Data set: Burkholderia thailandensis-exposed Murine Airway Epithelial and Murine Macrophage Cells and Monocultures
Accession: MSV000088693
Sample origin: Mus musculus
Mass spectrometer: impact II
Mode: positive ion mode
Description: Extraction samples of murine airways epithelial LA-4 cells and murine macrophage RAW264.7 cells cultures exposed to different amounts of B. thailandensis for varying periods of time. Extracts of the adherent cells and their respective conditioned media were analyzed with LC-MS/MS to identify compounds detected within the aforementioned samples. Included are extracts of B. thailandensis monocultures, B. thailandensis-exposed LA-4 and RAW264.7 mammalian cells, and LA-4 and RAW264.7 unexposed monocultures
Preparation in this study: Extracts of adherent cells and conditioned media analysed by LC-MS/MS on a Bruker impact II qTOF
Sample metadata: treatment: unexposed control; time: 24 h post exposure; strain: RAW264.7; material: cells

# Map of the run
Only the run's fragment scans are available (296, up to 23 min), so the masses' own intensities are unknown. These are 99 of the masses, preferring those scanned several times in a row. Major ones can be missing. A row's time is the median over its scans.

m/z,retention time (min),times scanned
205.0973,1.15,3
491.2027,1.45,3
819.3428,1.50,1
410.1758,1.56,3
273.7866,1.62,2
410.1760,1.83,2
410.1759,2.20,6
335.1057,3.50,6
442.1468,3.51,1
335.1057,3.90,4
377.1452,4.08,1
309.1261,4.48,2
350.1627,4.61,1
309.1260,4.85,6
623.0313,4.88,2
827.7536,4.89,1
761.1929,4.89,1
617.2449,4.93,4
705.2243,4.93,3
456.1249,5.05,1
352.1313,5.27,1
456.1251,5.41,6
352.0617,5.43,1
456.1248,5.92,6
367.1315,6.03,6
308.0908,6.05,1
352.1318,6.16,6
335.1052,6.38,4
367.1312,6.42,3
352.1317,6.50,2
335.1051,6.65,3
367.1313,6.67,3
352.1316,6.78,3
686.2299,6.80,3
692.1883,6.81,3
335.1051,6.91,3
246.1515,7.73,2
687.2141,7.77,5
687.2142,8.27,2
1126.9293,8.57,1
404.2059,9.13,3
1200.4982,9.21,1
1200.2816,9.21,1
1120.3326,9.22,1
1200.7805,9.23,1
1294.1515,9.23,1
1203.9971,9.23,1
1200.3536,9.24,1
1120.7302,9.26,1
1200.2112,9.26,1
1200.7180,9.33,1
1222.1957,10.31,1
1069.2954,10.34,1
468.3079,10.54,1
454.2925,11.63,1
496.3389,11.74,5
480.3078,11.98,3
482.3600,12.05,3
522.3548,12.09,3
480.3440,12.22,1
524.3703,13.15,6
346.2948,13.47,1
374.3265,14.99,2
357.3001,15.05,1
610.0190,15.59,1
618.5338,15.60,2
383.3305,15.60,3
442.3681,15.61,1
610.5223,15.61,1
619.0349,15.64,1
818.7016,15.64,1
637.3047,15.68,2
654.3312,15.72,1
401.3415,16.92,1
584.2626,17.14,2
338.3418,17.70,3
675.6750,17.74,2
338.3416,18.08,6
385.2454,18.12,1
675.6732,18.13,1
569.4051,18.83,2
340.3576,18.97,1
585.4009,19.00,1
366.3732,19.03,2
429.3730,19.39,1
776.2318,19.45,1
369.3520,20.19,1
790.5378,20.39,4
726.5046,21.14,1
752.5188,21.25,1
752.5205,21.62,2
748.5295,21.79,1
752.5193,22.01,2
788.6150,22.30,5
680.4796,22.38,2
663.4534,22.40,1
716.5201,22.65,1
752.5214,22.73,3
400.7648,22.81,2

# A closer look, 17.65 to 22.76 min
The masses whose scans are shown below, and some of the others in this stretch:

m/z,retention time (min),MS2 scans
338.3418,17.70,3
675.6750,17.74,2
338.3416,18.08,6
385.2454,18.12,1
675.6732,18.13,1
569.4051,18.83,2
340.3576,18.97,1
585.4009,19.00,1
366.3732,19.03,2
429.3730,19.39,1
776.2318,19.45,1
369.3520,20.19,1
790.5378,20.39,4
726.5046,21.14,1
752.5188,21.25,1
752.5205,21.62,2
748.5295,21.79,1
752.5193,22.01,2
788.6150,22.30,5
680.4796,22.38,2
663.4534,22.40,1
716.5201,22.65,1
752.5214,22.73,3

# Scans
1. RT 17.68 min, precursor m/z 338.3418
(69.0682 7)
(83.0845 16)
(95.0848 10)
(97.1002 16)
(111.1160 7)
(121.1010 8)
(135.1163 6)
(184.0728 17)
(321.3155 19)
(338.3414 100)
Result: Fragments with one fitting formula: 135.1163 C10H15+, 121.1010 C9H13+, 111.1160 C8H15+, 97.1002 C7H13+, 95.0848 C7H11+, 83.0845 C6H11+. No formula scored well. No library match.

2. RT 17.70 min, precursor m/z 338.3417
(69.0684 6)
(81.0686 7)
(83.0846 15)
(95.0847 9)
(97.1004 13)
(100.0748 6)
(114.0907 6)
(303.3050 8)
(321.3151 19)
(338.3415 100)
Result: Composition C22H44NO+; not identified further. Confidence 1.00. Likely class: Fatty Acyls.
Peak assignments: 81.0686 = C6H9+; 83.0846 = C6H11+; 95.0847 = C7H11+; 97.1004 = C7H13+; 100.0748 = C5H10NO+; 114.0907 = C6H12NO+; 338.3415 = precursor

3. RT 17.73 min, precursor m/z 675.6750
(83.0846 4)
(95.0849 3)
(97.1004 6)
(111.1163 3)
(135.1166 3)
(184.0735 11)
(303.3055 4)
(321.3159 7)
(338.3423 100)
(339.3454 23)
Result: Composition C44H87N2O2+; not identified further. A better scan would help confirm this.

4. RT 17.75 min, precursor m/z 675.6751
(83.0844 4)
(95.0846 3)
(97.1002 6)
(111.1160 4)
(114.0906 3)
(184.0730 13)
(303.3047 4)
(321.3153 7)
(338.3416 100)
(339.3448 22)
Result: Composition C44H87N2O2+; not identified further.

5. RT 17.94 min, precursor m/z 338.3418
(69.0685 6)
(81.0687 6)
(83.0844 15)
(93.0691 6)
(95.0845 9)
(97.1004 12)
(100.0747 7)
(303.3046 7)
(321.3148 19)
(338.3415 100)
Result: Likely formula C22H43NO ([M+H]+, ion C22H44NO+). Confidence 0.95. Likely class: Fatty Acyls.
Peak assignments: 69.0685 = C5H9+; 81.0687 = C6H9+; 83.0844 = C6H11+; 93.0691 = C7H9+; 95.0845 = C7H11+; 97.1004 = C7H13+; 100.0747 = C5H10NO+; 321.3148 = C22H41O+ (loss of NH3); 338.3415 = precursor

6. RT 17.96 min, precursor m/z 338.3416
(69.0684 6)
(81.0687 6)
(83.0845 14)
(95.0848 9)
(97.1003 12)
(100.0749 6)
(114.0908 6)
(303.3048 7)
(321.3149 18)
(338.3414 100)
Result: Composition C22H44NO+; not identified further. Confidence 1.00. Likely class: Fatty Acyls.
Peak assignments: 81.0687 = C6H9+; 83.0845 = C6H11+; 95.0848 = C7H11+; 97.1003 = C7H13+; 100.0749 = C5H10NO+; 114.0908 = C6H12NO+; 338.3414 = precursor

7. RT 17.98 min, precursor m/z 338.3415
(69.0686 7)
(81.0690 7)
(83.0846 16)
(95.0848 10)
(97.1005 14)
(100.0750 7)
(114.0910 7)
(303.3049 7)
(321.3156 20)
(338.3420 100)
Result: Fragments with one fitting formula: 114.0910 C6H12NO+, 100.0750 C5H10NO+, 97.1005 C7H13+, 95.0848 C7H11+, 83.0846 C6H11+, 81.0690 C6H9+. No formula scored well. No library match.

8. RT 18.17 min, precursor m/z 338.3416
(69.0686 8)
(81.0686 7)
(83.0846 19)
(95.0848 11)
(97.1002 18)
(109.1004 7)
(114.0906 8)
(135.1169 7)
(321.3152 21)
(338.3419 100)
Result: Fragments with one fitting formula: 114.0906 C6H12NO+, 109.1004 C8H13+, 97.1002 C7H13+, 95.0848 C7H11+, 83.0846 C6H11+. No formula scored well. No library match.

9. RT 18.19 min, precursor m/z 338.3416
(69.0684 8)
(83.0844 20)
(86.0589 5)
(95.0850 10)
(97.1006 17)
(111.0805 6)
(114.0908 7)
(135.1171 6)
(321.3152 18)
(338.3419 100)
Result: Fragments with one fitting formula: 114.0908 C6H12NO+, 111.0805 C7H11O+, 97.1006 C7H13+, 95.0850 C7H11+, 86.0589 C4H8NO+, 83.0844 C6H11+. No formula scored well. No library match.

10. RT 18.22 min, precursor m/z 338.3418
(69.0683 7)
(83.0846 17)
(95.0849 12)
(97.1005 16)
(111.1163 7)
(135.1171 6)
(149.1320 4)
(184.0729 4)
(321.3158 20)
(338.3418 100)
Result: Fragments with one fitting formula: 111.1163 C8H15+, 97.1005 C7H13+, 95.0849 C7H11+, 83.0846 C6H11+. No formula scored well. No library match.

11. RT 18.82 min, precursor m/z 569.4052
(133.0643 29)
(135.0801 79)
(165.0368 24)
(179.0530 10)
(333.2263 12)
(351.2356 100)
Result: Tentative composition C33H61O3S2+. Confidence 0.65.
Peak assignments: 133.0643 = C9H9O+; 135.0801 = C9H11O+; 165.0368 = C9H9OS+; 333.2263 = C18H37OS2+; 351.2356 = C18H39O2S2+
Structure candidates for C33H60O3S2 [M+H]+, most likely first: Cc1cc(CSCCCCCCCCCCCCO)cc(CSCCCCCCCCCCCCO)c1O (in silico), p=14%; not listed, p=86%

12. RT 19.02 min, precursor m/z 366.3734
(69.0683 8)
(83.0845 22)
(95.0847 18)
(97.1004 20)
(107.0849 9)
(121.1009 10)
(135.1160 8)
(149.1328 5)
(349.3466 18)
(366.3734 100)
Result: Fragments with one fitting formula: 135.1160 C10H15+, 121.1009 C9H13+, 107.0849 C8H11+, 97.1004 C7H13+, 95.0847 C7H11+, 83.0845 C6H11+. No formula scored well. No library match.

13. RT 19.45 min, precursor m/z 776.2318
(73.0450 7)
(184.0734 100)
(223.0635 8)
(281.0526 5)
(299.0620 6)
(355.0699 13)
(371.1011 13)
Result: Likely siloxane background ion. Confidence 0.95.

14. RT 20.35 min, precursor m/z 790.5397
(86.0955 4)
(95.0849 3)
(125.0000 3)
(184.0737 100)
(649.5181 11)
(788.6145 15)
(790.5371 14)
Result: Composition C45H77NO8P+; not identified further. Confidence 1.00. Likely class: Glycerophospholipids.
Peak assignments: 649.5181 = C43H69O4+ (loss of C2H8NO4P); 790.5371 = precursor

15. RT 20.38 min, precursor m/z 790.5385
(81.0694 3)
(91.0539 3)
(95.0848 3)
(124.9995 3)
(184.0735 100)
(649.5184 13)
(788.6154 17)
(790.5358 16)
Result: Composition C45H77NO8P+; not identified further. A better scan would help confirm this.

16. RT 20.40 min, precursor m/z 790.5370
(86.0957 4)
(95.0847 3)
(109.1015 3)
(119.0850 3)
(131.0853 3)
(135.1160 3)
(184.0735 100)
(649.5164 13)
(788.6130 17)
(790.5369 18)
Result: Composition C45H77NO8P+; not identified further. A better scan would help confirm this.

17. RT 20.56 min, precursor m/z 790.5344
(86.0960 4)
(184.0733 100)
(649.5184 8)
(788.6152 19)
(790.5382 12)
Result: Composition C45H77NO8P+; not identified further. A better scan would help confirm this.

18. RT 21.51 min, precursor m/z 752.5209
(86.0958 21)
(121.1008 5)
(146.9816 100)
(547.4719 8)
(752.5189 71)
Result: Likely the lipid PC 32:2 (C40H76NO8P, [M+Na]+). Confidence 0.82.
Peak assignments: 86.0958 = C5H12N+; 121.1008 = C9H13+; 146.9816 = C2H5NaO4P+; 752.5189 = precursor

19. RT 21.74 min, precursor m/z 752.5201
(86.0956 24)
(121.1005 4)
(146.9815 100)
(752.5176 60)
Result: Likely formula C40H76NO8P ([M+Na]+, ion C40H76NNaO8P+). Confidence 0.74. Likely class: Glycerophospholipids.
Peak assignments: 86.0956 = C5H12N+; 121.1005 = C9H13+; 146.9815 = C2H5NaO4P+; 752.5176 = precursor

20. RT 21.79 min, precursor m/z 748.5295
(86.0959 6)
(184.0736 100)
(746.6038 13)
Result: Tentative composition C43H75NO7P+. A better scan would help confirm this.

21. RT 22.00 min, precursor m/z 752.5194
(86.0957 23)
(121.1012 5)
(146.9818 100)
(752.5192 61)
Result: Likely formula C40H76NO8P ([M+Na]+, ion C40H76NNaO8P+). Confidence 0.77. Likely class: Glycerophospholipids. A better scan would help confirm this.
Peak assignments: 86.0957 = C5H12N+; 121.1012 = C9H13+; 146.9818 = C2H5NaO4P+; 752.5192 = precursor

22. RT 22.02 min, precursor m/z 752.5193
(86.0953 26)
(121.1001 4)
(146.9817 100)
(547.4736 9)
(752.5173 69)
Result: Likely formula C40H76NO8P ([M+Na]+, ion C40H76NNaO8P+). Confidence 0.82. Likely class: Glycerophospholipids.
Peak assignments: 86.0953 = C5H12N+; 121.1001 = C9H13+; 146.9817 = C2H5NaO4P+; 752.5173 = precursor

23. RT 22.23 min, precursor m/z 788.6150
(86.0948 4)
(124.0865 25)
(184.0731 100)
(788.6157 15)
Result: Likely formula C44H86NO8P ([M+H]+, ion C44H87NO8P+). Confidence 0.92. Likely class: Glycerophospholipids.
Peak assignments: 184.0731 = C5H15NO4P+; 788.6157 = precursor

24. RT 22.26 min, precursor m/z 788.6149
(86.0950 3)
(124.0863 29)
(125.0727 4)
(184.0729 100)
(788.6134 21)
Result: Likely formula C44H86NO8P ([M+H]+, ion C44H87NO8P+). Confidence 0.91. Likely class: Glycerophospholipids.
Peak assignments: 184.0729 = C5H15NO4P+; 788.6134 = precursor

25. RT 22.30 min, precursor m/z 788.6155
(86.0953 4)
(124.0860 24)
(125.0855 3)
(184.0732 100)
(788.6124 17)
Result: Tentative composition C44H87NO8P+. A better scan would help confirm this.

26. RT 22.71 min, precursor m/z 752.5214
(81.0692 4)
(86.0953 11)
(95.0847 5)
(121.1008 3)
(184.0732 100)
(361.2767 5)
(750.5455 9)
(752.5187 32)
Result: phosphatidylcholine; PC 34:5; C42H74NO8P; [M+H]+. Only the total of carbons and double bonds is known.
Peak assignments: 86.0953 = C5H12N+; 95.0847 = C7H11+; 184.0732 = C5H15NO4P+; 752.5187 = precursor

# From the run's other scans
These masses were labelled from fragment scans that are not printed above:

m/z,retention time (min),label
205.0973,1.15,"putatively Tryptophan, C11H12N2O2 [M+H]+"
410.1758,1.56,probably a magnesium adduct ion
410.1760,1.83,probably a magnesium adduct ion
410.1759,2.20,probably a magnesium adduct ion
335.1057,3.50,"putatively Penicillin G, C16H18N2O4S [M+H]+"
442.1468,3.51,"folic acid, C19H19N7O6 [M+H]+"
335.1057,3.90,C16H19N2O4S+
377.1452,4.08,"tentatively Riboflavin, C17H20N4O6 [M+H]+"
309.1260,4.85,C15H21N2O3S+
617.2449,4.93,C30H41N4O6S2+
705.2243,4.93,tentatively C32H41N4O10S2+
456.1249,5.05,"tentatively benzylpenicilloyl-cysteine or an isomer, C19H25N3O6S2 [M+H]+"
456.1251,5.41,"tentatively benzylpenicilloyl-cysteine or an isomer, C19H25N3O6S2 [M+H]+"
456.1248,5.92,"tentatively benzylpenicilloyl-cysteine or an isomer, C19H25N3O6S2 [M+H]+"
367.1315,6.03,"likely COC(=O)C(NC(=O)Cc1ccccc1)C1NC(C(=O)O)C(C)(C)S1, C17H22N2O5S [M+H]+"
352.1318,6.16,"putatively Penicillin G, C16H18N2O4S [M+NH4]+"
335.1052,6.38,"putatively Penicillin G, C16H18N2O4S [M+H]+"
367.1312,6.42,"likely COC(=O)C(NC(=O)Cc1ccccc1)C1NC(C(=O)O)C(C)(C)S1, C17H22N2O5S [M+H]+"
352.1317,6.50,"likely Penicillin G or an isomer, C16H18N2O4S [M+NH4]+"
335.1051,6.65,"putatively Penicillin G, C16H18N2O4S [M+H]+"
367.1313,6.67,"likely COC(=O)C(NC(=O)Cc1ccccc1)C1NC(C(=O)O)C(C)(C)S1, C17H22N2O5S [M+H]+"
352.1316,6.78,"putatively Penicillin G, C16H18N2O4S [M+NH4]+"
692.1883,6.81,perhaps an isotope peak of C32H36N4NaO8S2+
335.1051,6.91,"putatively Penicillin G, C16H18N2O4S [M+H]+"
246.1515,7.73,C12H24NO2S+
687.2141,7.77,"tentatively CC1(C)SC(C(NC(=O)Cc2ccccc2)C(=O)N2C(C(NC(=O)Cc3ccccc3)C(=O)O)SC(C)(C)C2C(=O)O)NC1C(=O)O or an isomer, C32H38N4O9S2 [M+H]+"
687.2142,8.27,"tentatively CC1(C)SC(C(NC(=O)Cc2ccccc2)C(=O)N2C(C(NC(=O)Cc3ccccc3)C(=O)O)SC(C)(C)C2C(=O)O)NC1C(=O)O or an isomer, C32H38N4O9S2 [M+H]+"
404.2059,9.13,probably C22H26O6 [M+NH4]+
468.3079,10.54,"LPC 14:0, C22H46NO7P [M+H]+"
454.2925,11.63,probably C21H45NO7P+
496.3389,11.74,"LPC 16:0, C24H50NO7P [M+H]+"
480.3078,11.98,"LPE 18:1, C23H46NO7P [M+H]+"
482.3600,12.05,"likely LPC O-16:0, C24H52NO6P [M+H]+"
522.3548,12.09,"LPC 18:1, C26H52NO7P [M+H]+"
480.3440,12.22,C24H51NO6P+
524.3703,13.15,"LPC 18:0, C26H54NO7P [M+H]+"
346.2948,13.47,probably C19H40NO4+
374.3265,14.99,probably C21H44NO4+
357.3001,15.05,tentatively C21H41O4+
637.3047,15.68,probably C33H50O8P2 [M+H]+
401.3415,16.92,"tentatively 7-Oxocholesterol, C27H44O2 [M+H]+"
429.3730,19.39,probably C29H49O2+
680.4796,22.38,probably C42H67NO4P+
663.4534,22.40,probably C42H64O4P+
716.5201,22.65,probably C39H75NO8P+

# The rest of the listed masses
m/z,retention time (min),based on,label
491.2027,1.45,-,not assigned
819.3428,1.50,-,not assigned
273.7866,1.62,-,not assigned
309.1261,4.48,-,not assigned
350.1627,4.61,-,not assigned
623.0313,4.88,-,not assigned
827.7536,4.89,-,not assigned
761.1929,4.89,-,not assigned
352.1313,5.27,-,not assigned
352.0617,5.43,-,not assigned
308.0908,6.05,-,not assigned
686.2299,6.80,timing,probably [2M+NH4]+ of the molecule that gives 352.1316 (putatively Penicillin G)
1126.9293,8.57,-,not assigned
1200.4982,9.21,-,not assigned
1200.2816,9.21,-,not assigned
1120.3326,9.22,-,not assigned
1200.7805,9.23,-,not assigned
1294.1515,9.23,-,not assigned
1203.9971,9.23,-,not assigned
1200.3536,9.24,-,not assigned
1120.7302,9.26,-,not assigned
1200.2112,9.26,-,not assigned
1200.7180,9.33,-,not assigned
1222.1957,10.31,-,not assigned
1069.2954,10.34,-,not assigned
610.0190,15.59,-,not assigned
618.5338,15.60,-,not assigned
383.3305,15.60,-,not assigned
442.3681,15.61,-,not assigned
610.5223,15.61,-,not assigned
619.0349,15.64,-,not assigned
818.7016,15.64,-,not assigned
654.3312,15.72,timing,probably [M+NH4]+ of the molecule that gives 637.3047 (C33H50O8P2)
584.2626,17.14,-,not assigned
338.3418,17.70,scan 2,C22H44NO+
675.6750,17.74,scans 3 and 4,probably C44H87N2O2+
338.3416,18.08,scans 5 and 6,probably C22H43NO [M+H]+
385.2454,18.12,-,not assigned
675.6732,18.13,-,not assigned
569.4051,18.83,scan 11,tentatively C33H61O3S2+
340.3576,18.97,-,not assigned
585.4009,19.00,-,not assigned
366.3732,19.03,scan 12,not assigned
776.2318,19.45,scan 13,probably a siloxane background ion
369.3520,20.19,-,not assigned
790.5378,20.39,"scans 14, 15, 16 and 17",C45H77NO8P+
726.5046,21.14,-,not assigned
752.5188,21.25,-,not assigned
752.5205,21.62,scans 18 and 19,"likely PC 32:2, C40H76NO8P [M+Na]+"
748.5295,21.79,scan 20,tentatively C43H75NO7P+
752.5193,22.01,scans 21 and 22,probably C40H76NO8P [M+Na]+
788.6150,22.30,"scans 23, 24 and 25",probably C44H86NO8P [M+H]+
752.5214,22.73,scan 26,"PC 34:5, C42H74NO8P [M+H]+"
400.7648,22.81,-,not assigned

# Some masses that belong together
- At 6.78 min, 2 masses probably come from one molecule, putatively Penicillin G (C16H18N2O4S): 352.1316 [M+NH4]+ and 686.2299 [2M+NH4]+.
- At 15.68 min, 2 masses probably come from one molecule, C33H50O8P2: 637.3047 [M+H]+ and 654.3312 [M+NH4]+.